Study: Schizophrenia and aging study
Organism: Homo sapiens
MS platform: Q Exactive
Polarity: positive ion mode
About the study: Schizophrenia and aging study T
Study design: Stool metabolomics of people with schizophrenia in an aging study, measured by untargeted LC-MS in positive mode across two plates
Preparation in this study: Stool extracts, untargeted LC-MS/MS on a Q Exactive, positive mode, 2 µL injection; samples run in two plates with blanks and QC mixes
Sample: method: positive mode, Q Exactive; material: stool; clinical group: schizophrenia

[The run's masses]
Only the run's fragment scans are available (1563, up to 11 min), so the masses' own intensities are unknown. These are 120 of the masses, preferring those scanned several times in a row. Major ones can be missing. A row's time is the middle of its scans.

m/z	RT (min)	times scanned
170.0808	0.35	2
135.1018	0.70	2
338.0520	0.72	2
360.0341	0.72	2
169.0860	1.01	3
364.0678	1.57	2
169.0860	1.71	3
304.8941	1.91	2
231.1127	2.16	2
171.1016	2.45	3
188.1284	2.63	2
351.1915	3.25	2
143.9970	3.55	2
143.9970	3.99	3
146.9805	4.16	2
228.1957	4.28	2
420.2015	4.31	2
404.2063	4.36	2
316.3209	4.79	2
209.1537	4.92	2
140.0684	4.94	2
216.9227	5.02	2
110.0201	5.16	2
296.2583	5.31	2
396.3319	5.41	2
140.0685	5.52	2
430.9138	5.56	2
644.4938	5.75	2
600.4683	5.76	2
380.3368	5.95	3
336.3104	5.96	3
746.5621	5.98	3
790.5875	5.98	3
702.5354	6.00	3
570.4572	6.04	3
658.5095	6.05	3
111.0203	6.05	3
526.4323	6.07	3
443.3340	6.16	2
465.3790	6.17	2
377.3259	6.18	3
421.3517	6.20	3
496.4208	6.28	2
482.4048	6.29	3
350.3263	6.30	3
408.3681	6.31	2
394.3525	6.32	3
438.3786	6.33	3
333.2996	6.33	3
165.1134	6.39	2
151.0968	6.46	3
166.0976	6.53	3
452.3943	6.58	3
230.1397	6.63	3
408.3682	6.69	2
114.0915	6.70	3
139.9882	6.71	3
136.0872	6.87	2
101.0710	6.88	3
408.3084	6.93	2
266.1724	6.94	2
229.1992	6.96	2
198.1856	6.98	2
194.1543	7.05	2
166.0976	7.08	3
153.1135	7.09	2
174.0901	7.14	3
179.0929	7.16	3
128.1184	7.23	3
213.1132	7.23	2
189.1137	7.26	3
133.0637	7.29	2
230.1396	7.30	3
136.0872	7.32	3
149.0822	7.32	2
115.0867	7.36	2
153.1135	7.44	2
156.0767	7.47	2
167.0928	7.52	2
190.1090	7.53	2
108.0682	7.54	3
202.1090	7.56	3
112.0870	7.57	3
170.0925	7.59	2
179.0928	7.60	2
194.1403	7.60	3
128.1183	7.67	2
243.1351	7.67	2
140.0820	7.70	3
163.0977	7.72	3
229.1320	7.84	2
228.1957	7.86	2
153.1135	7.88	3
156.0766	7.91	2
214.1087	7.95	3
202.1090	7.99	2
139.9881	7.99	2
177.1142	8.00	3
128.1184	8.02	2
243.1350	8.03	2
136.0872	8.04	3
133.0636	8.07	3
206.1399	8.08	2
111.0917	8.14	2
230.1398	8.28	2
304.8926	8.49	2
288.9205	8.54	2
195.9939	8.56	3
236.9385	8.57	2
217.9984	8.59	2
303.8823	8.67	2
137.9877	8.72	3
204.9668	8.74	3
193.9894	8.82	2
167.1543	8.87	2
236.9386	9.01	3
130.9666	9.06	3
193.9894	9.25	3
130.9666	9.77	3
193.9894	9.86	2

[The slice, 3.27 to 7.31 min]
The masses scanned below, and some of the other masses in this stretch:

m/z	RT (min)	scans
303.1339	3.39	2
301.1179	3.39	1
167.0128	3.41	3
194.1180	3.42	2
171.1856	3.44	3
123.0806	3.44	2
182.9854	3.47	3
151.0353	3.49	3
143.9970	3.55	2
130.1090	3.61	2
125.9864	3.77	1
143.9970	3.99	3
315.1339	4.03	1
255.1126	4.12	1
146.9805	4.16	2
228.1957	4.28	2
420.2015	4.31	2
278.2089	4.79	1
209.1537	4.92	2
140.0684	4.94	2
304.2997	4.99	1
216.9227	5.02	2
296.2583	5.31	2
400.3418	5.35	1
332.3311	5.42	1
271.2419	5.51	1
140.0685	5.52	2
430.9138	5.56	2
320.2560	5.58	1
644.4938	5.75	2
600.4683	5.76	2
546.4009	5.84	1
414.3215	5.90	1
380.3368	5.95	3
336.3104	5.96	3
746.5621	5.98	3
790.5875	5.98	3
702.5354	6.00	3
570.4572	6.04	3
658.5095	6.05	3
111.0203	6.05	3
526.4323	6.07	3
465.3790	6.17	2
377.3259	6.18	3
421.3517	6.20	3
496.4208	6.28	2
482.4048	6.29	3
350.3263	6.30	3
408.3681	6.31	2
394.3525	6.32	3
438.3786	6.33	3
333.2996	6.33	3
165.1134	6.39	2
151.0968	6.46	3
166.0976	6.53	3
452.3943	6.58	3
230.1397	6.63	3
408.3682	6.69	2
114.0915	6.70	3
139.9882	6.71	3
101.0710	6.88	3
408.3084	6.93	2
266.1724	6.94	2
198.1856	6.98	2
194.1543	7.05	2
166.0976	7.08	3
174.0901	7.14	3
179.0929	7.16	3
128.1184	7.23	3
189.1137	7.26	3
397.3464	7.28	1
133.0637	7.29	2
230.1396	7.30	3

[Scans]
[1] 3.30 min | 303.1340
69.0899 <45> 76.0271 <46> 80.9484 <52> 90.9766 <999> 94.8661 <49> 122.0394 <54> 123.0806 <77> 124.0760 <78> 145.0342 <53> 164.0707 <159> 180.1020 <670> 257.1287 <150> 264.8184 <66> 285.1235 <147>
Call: Ion formula probably C16H19N2O4+.
Peak assignments:
123.0806 C8H11O+
124.0760 C7H10NO+
164.0707 C9H10NO2+
180.1020 C10H14NO2+
257.1287 C15H17N2O2+
285.1235 C16H17N2O3+

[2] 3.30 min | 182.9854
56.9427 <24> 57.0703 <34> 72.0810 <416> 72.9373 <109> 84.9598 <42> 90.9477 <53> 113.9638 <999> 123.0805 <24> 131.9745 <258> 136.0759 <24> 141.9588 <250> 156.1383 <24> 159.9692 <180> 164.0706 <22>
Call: Probably not a sample metabolite as such: iron adduct ion, FeC5H7N2O2+.

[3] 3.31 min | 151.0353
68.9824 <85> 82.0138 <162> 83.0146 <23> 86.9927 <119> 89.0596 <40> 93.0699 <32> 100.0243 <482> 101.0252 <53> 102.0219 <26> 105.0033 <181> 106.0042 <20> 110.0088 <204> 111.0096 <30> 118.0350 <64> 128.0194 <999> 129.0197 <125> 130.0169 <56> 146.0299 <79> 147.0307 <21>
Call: Probably not a sample metabolite as such: magnesium adduct ion, MgC5H7N2O2+.

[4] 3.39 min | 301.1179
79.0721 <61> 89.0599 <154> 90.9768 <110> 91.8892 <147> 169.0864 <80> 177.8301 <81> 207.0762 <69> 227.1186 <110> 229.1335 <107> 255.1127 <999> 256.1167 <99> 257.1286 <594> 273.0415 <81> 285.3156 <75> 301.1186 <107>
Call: Ion C16H17N2O4+, likely [M+H]+ of C16H16N2O4; structure open.
Peak assignments:
169.0864 C9H13O3+
207.0762 C10H11N2O3+
227.1186 C14H15N2O+
229.1335 C14H17N2O+
255.1127 C15H15N2O2+
257.1286 C15H17N2O2+
301.1186 C16H17N2O4+ precursor

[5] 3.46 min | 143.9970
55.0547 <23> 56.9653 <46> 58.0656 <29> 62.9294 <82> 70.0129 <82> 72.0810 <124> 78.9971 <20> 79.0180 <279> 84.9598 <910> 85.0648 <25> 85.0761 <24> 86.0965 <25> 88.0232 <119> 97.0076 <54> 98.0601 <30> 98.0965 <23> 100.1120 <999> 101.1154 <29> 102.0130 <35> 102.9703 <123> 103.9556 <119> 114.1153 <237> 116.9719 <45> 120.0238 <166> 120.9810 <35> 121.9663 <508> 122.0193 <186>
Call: Low-mass fragments fit 79.0180 C5H3O+. No formula scored well. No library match.

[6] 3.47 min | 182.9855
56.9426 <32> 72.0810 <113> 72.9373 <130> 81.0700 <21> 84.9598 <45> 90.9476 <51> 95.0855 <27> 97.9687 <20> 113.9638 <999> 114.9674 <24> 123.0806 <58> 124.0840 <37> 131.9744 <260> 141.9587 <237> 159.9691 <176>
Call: Reads as inorganic or metal-containing ion.

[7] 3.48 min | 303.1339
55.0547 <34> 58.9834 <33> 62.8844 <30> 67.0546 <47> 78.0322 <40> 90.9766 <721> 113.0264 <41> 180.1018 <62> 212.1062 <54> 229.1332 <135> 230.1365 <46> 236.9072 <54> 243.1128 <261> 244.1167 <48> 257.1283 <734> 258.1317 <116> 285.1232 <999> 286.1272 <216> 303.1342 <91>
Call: Ion C16H19N2O4+, likely [M+H]+ of C16H18N2O4; structure open.
Peak assignments:
67.0546 C5H7+
180.1018 C10H14NO2+
212.1062 C14H14NO+
229.1332 C14H17N2O+
243.1128 C14H15N2O2+
257.1283 C15H17N2O2+
285.1232 C16H17N2O3+
303.1342 C16H19N2O4+ precursor

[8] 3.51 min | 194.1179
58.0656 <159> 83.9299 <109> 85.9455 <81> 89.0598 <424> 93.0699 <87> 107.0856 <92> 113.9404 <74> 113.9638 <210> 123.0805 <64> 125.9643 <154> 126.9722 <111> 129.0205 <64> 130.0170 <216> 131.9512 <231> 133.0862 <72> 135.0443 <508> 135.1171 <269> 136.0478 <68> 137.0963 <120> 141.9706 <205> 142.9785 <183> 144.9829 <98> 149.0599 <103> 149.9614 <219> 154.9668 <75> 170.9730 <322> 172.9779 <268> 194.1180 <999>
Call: Ion formula probably C11H16NO2+. This scan alone may not settle the call.

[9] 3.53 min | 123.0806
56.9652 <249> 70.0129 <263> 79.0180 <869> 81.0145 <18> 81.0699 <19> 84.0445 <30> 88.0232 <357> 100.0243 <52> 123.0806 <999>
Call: Ion C8H11O+, likely [M+H]+ of C8H10O; structure open.

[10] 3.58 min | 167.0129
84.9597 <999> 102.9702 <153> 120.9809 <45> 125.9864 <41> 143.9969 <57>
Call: Reads as inorganic or metal-containing ion.

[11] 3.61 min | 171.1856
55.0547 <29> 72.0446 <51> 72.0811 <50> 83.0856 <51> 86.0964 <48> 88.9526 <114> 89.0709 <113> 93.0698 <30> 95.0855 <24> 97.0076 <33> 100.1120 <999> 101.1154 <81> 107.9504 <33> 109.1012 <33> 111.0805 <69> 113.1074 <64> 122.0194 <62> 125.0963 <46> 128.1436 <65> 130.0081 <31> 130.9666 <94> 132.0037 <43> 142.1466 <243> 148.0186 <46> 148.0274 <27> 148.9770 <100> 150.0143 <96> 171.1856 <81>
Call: Ion C10H23N2+, likely [M+H]+ of C10H22N2; structure open.
Structure candidates for C10H22N2 [M+H]+, most likely first:
N,N,N',N'-tetraethylethene-1,2-diamine, CCN(C=CN(CC)CC)CC (0.17)
other (0.83)
Peak assignments:
72.0811 C4H10N+
83.0856 C6H11+
86.0964 C5H12N+
100.1120 C6H14N+
113.1074 C6H13N2+
128.1436 C8H18N+
171.1856 C10H23N2+ precursor

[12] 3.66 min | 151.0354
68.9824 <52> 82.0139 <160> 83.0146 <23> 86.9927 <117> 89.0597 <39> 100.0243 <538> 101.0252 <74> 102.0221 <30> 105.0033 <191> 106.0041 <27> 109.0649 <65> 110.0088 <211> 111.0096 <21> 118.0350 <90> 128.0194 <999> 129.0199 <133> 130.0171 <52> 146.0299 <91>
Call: Probably not a sample metabolite as such: magnesium adduct ion, MgC5H7N2O2+.

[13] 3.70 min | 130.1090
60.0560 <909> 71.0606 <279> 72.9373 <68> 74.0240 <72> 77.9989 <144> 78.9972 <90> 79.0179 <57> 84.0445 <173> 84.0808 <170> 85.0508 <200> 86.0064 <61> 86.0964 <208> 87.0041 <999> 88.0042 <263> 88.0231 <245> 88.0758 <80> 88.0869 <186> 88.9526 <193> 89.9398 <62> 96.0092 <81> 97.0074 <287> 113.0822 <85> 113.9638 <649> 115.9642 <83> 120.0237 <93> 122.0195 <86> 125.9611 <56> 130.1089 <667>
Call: Ion C4H12N5+, likely [M+H]+ of C4H11N5; structure open. Some main peaks are unassigned, so the spectrum may be mixed.

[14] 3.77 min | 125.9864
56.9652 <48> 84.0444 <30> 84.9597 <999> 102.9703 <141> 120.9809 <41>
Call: Probably not a sample metabolite as such: calcium adduct ion, CaC3H4NO2+.

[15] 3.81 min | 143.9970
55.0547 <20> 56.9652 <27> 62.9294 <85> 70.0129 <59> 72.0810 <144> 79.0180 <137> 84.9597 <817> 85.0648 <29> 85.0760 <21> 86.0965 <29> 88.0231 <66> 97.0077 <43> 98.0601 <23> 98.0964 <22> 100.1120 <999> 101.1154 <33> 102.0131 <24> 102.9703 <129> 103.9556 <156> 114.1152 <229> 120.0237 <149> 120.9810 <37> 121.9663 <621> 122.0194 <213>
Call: Low-mass fragments fit 79.0180 C5H3O+. No formula scored well. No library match.

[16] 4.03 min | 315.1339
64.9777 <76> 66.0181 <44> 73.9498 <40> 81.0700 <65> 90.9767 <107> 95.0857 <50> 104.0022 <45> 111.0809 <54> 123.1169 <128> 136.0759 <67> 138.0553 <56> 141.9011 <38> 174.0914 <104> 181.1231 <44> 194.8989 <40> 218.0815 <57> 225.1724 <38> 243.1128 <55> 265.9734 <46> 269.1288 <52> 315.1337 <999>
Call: Ion C17H19N2O4+, likely [M+H]+ of C17H18N2O4; structure open.
Peak assignments:
81.0700 C6H9+
95.0857 C7H11+
111.0809 C7H11O+
123.1169 C9H15+
136.0759 C8H10NO+
138.0553 C7H8NO2+
174.0914 C11H12NO+
218.0815 C12H12NO3+
243.1128 C14H15N2O2+
269.1288 C16H17N2O2+
315.1337 C17H19N2O4+ precursor

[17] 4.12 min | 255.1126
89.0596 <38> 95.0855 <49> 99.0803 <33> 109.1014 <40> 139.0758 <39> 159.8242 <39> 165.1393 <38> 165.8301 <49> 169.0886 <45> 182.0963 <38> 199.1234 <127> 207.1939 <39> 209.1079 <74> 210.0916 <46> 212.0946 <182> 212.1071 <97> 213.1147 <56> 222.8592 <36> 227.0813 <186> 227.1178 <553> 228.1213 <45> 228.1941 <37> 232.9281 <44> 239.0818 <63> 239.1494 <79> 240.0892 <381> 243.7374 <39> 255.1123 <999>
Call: The ion is C15H15N2O2+.
Peak assignments:
95.0855 C7H11+
139.0758 C8H11O2+
182.0963 C13H12N+
199.1234 C13H15N2+
209.1079 C14H13N2+
210.0916 C14H12NO+
212.0946 C13H12N2O+•
212.1071 C14H14NO+
213.1147 C14H15NO+•
227.0813 C13H11N2O2+
227.1178 C14H15N2O+
239.0818 C14H11N2O2+
240.0892 C14H12N2O2+•
255.1123 C15H15N2O2+ precursor

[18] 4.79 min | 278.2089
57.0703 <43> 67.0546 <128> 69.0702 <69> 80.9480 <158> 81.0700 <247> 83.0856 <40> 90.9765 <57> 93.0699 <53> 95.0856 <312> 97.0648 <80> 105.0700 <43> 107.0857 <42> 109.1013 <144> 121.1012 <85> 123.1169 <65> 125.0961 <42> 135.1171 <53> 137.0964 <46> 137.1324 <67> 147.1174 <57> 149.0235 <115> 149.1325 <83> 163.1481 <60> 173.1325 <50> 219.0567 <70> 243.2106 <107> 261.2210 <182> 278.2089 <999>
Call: The ion is C15H29NNaO2+. Another ion of the same compound would help confirm this.
Peak assignments:
57.0703 C4H9+
67.0546 C5H7+
69.0702 C5H9+
81.0700 C6H9+
83.0856 C6H11+
93.0699 C7H9+
95.0856 C7H11+
97.0648 C6H9O+
105.0700 C8H9+
107.0857 C8H11+
109.1013 C8H13+
121.1012 C9H13+
123.1169 C9H15+
125.0961 C8H13O+
135.1171 C10H15+
137.0964 C9H13O+
137.1324 C10H17+
147.1174 C11H15+
149.1325 C11H17+
163.1481 C12H19+
173.1325 C13H17+
278.2089 C15H29NNaO2+ precursor

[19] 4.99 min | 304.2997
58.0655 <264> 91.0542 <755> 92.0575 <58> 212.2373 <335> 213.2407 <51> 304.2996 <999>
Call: The ion is C21H38N+.
Peak assignments:
58.0655 C3H8N+
91.0542 C7H7+
212.2373 C14H30N+
304.2996 C21H38N+ precursor

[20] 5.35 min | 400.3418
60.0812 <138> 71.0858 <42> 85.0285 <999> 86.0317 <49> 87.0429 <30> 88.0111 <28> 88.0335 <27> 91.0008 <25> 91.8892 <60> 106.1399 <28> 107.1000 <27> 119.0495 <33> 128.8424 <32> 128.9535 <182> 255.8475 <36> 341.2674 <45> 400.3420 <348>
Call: Fragments are those of a acylcarnitine. Mass fits CAR 16:0, C23H45NO4, as [M+H]+.
Peak assignments:
60.0812 C3H10N+
71.0858 C5H11+
85.0285 C4H5O2+
400.3420 C23H46NO4+ precursor

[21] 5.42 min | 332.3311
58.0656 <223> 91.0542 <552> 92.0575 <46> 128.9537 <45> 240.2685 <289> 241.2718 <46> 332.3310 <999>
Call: The ion is C23H42N+.
Peak assignments:
58.0656 C3H8N+
91.0542 C7H7+
240.2685 C16H34N+
332.3310 C23H42N+ precursor

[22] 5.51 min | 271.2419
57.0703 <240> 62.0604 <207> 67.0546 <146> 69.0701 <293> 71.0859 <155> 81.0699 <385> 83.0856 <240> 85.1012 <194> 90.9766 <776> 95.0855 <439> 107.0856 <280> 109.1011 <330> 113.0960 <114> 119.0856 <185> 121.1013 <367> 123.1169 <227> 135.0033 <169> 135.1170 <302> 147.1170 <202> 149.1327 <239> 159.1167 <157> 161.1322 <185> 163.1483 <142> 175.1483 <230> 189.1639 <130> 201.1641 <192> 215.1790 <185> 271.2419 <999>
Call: The ion is C20H31+.
Peak assignments:
57.0703 C4H9+
67.0546 C5H7+
69.0701 C5H9+
71.0859 C5H11+
81.0699 C6H9+
83.0856 C6H11+
85.1012 C6H13+
95.0855 C7H11+
107.0856 C8H11+
109.1011 C8H13+
119.0856 C9H11+
121.1013 C9H13+
123.1169 C9H15+
135.1170 C10H15+
147.1170 C11H15+
149.1327 C11H17+
159.1167 C12H15+
161.1322 C12H17+
163.1483 C12H19+
175.1483 C13H19+
189.1639 C14H21+
201.1641 C15H21+
215.1790 C16H23+
271.2419 C20H31+ precursor

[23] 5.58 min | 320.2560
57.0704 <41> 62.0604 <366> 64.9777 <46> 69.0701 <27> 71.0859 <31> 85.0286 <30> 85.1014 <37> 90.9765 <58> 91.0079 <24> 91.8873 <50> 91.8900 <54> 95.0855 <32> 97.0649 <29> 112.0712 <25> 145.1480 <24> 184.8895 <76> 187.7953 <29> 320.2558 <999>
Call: The ion is C18H35NNaO2+. Another ion of the same compound would help confirm this.
Peak assignments:
57.0704 C4H9+
62.0604 C2H8NO+
69.0701 C5H9+
71.0859 C5H11+
85.0286 C4H5O2+
85.1014 C6H13+
95.0855 C7H11+
97.0649 C6H9O+
320.2558 C18H35NNaO2+ precursor

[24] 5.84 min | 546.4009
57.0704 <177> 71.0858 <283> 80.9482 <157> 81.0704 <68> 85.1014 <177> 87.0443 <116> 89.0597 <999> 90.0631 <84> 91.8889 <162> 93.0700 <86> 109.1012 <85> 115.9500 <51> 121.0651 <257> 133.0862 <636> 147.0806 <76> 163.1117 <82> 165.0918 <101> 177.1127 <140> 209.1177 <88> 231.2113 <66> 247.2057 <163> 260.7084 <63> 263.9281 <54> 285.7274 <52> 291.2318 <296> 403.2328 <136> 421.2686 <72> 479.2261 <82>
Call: Ion C29H56NO8+, likely [M+NH4]+ of C29H52O8; structure open.
Structure candidates for C29H52O8 [M+NH4]+, most likely first:
CCCCCCCCCc1ccc(OCCOCCOCCOCCOCCOCCOCCO)cc1 (0.49)
CCCCCCC(C)(C)c1ccc(OCCOCCOCCOCCOCCOCCOCCO)cc1 (0.06)
CCC(C)CCC(CC)c1ccc(OCCOCCOCCOCCOCCOCCOCCO)cc1 (0.05)
CC(C)CCCCCCc1ccc(OCCOCCOCCOCCOCCOCCOCCO)cc1 (0.03)
other (0.37)
Peak assignments:
57.0704 C4H9+
71.0858 C5H11+
81.0704 C6H9+
85.1014 C6H13+
87.0443 C4H7O2+
93.0700 C7H9+
109.1012 C8H13+
121.0651 C8H9O+
147.0806 C10H11O+
163.1117 C11H15O+
165.0918 C10H13O2+
209.1177 C12H17O3+
231.2113 C17H27+
247.2057 C17H27O+
291.2318 C19H31O2+
403.2328 C20H35O8+

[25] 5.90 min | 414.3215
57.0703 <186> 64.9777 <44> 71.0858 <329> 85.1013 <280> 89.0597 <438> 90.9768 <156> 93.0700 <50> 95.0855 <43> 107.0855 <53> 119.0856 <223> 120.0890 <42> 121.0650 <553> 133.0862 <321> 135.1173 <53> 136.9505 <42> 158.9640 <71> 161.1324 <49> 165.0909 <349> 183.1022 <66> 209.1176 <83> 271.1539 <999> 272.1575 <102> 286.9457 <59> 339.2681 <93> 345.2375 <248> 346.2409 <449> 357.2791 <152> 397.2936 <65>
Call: Ion C23H44NO5+, likely [M+NH4]+ of C23H40O5; structure open.
Structure candidates for C23H40O5 [M+NH4]+, most likely first:
nonoxynol 4, CCCCCCCCCc1ccc(OCCOCCOCCOCCO)cc1 (0.06)
CCCCCCC(C)(C)c1ccc(OCCOCCOCCOCCO)cc1 (0.04)
other (0.90)
Peak assignments:
57.0703 C4H9+
71.0858 C5H11+
85.1013 C6H13+
93.0700 C7H9+
95.0855 C7H11+
107.0855 C8H11+
119.0856 C9H11+
121.0650 C8H9O+
135.1173 C10H15+
161.1324 C12H17+
165.0909 C10H13O2+
183.1022 C10H15O3+
209.1176 C12H17O3+
271.1539 C14H23O5+

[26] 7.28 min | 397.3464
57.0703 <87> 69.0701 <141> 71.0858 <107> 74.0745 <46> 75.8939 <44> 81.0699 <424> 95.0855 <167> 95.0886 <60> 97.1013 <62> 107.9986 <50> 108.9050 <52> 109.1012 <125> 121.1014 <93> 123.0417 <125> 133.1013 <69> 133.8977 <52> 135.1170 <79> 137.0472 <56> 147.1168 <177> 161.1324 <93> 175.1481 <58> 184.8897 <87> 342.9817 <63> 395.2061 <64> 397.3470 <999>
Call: Ion formula probably C28H45O+. Class: Steroids and steroid derivatives.
Peak assignments:
57.0703 C4H9+
69.0701 C5H9+
71.0858 C5H11+
81.0699 C6H9+
95.0855 C7H11+
97.1013 C7H13+
109.1012 C8H13+
121.1014 C9H13+
133.1013 C10H13+
135.1170 C10H15+
147.1168 C11H15+
161.1324 C12H17+
175.1481 C13H19+
397.3470 C28H45O+ precursor

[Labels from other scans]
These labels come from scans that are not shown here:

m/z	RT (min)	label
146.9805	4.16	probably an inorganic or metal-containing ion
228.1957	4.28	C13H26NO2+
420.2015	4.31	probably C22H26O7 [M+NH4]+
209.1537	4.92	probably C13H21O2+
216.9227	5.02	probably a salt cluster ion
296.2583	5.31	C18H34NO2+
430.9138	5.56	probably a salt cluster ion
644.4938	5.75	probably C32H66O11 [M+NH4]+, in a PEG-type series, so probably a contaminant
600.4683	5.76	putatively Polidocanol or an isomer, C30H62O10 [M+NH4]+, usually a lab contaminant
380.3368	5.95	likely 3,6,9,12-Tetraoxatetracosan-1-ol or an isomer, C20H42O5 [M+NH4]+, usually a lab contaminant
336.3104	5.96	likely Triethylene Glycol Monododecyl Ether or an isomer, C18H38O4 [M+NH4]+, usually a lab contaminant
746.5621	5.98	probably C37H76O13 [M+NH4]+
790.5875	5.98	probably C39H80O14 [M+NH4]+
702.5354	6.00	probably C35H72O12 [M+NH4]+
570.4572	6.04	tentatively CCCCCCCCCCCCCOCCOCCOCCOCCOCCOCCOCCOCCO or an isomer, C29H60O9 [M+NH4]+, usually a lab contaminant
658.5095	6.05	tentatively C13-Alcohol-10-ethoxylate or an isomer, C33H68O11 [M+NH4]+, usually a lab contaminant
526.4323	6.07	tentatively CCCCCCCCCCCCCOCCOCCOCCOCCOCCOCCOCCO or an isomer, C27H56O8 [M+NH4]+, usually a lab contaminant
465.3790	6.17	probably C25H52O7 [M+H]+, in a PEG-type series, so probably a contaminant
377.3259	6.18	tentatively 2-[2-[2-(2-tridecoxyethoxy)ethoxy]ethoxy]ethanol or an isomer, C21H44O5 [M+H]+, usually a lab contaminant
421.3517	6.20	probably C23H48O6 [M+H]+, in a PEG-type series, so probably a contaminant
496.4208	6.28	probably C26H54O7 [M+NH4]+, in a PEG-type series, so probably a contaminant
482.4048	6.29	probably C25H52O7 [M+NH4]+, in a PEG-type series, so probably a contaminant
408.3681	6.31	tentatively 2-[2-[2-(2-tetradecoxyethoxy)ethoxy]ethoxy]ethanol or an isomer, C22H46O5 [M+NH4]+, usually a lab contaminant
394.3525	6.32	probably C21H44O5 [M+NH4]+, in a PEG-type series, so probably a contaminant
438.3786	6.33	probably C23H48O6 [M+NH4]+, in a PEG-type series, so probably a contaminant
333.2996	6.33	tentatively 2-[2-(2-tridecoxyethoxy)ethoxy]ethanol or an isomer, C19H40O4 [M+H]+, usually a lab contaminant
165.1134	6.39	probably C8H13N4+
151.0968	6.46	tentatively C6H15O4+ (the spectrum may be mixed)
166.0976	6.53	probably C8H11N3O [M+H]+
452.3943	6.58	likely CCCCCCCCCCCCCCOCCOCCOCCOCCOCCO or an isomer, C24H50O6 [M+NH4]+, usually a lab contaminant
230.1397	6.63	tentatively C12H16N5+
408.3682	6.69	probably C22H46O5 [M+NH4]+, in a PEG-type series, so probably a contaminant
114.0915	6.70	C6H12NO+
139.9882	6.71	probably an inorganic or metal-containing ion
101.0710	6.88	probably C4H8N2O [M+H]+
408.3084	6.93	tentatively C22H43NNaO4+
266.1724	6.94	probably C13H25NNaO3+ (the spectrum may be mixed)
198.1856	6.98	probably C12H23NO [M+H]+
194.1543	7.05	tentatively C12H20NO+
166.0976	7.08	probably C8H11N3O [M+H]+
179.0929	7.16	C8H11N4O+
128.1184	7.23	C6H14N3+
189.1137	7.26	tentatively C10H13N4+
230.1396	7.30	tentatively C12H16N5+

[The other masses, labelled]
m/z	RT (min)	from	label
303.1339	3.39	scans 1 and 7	probably C16H18N2O4 [M+H]+
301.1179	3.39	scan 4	probably C16H16N2O4 [M+H]+
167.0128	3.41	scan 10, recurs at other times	probably an inorganic or metal-containing ion (perhaps background, or a peak's tail)
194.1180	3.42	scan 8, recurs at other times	tentatively C11H16NO2+ (perhaps background, or a peak's tail)
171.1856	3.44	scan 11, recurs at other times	probably C10H22N2 [M+H]+ (perhaps background, or a peak's tail)
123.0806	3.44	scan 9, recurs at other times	probably C8H10O [M+H]+ (perhaps background, or a peak's tail)
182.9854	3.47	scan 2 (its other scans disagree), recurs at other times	probably an iron adduct ion (perhaps background, or a peak's tail)
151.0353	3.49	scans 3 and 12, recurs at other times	probably a magnesium adduct ion (perhaps background, or a peak's tail)
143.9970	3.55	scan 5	unknown
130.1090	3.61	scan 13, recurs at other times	probably C4H11N5 [M+H]+ (the spectrum may be mixed) (perhaps background, or a peak's tail)
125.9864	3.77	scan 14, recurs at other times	probably a calcium adduct ion (perhaps background, or a peak's tail)
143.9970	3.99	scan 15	unknown
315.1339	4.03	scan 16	probably C17H18N2O4 [M+H]+
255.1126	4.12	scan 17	C15H15N2O2+
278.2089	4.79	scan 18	probably C15H29NNaO2+
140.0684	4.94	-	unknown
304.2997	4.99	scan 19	C21H38N+
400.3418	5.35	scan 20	CAR 16:0, C23H45NO4 [M+H]+
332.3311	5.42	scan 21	C23H42N+
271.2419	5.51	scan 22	C20H31+
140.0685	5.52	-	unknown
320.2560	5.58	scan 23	probably C18H35NNaO2+
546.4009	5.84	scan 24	probably C29H52O8 [M+NH4]+
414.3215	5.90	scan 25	probably C23H40O5 [M+NH4]+
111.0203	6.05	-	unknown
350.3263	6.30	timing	probably [M+NH4]+ of the molecule that gives 333.2996 (tentatively 2-[2-(2-tridecoxyethoxy)ethoxy]ethanol or an isomer), usually a lab contaminant
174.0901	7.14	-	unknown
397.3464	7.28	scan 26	tentatively C28H45O+
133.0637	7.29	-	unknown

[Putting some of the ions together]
- At 6.33 min, 2 masses probably come from one molecule, tentatively 2-[2-(2-tridecoxyethoxy)ethoxy]ethanol or an isomer (C19H40O4), usually a lab contaminant: 333.2996 [M+H]+ and 350.3263 [M+NH4]+.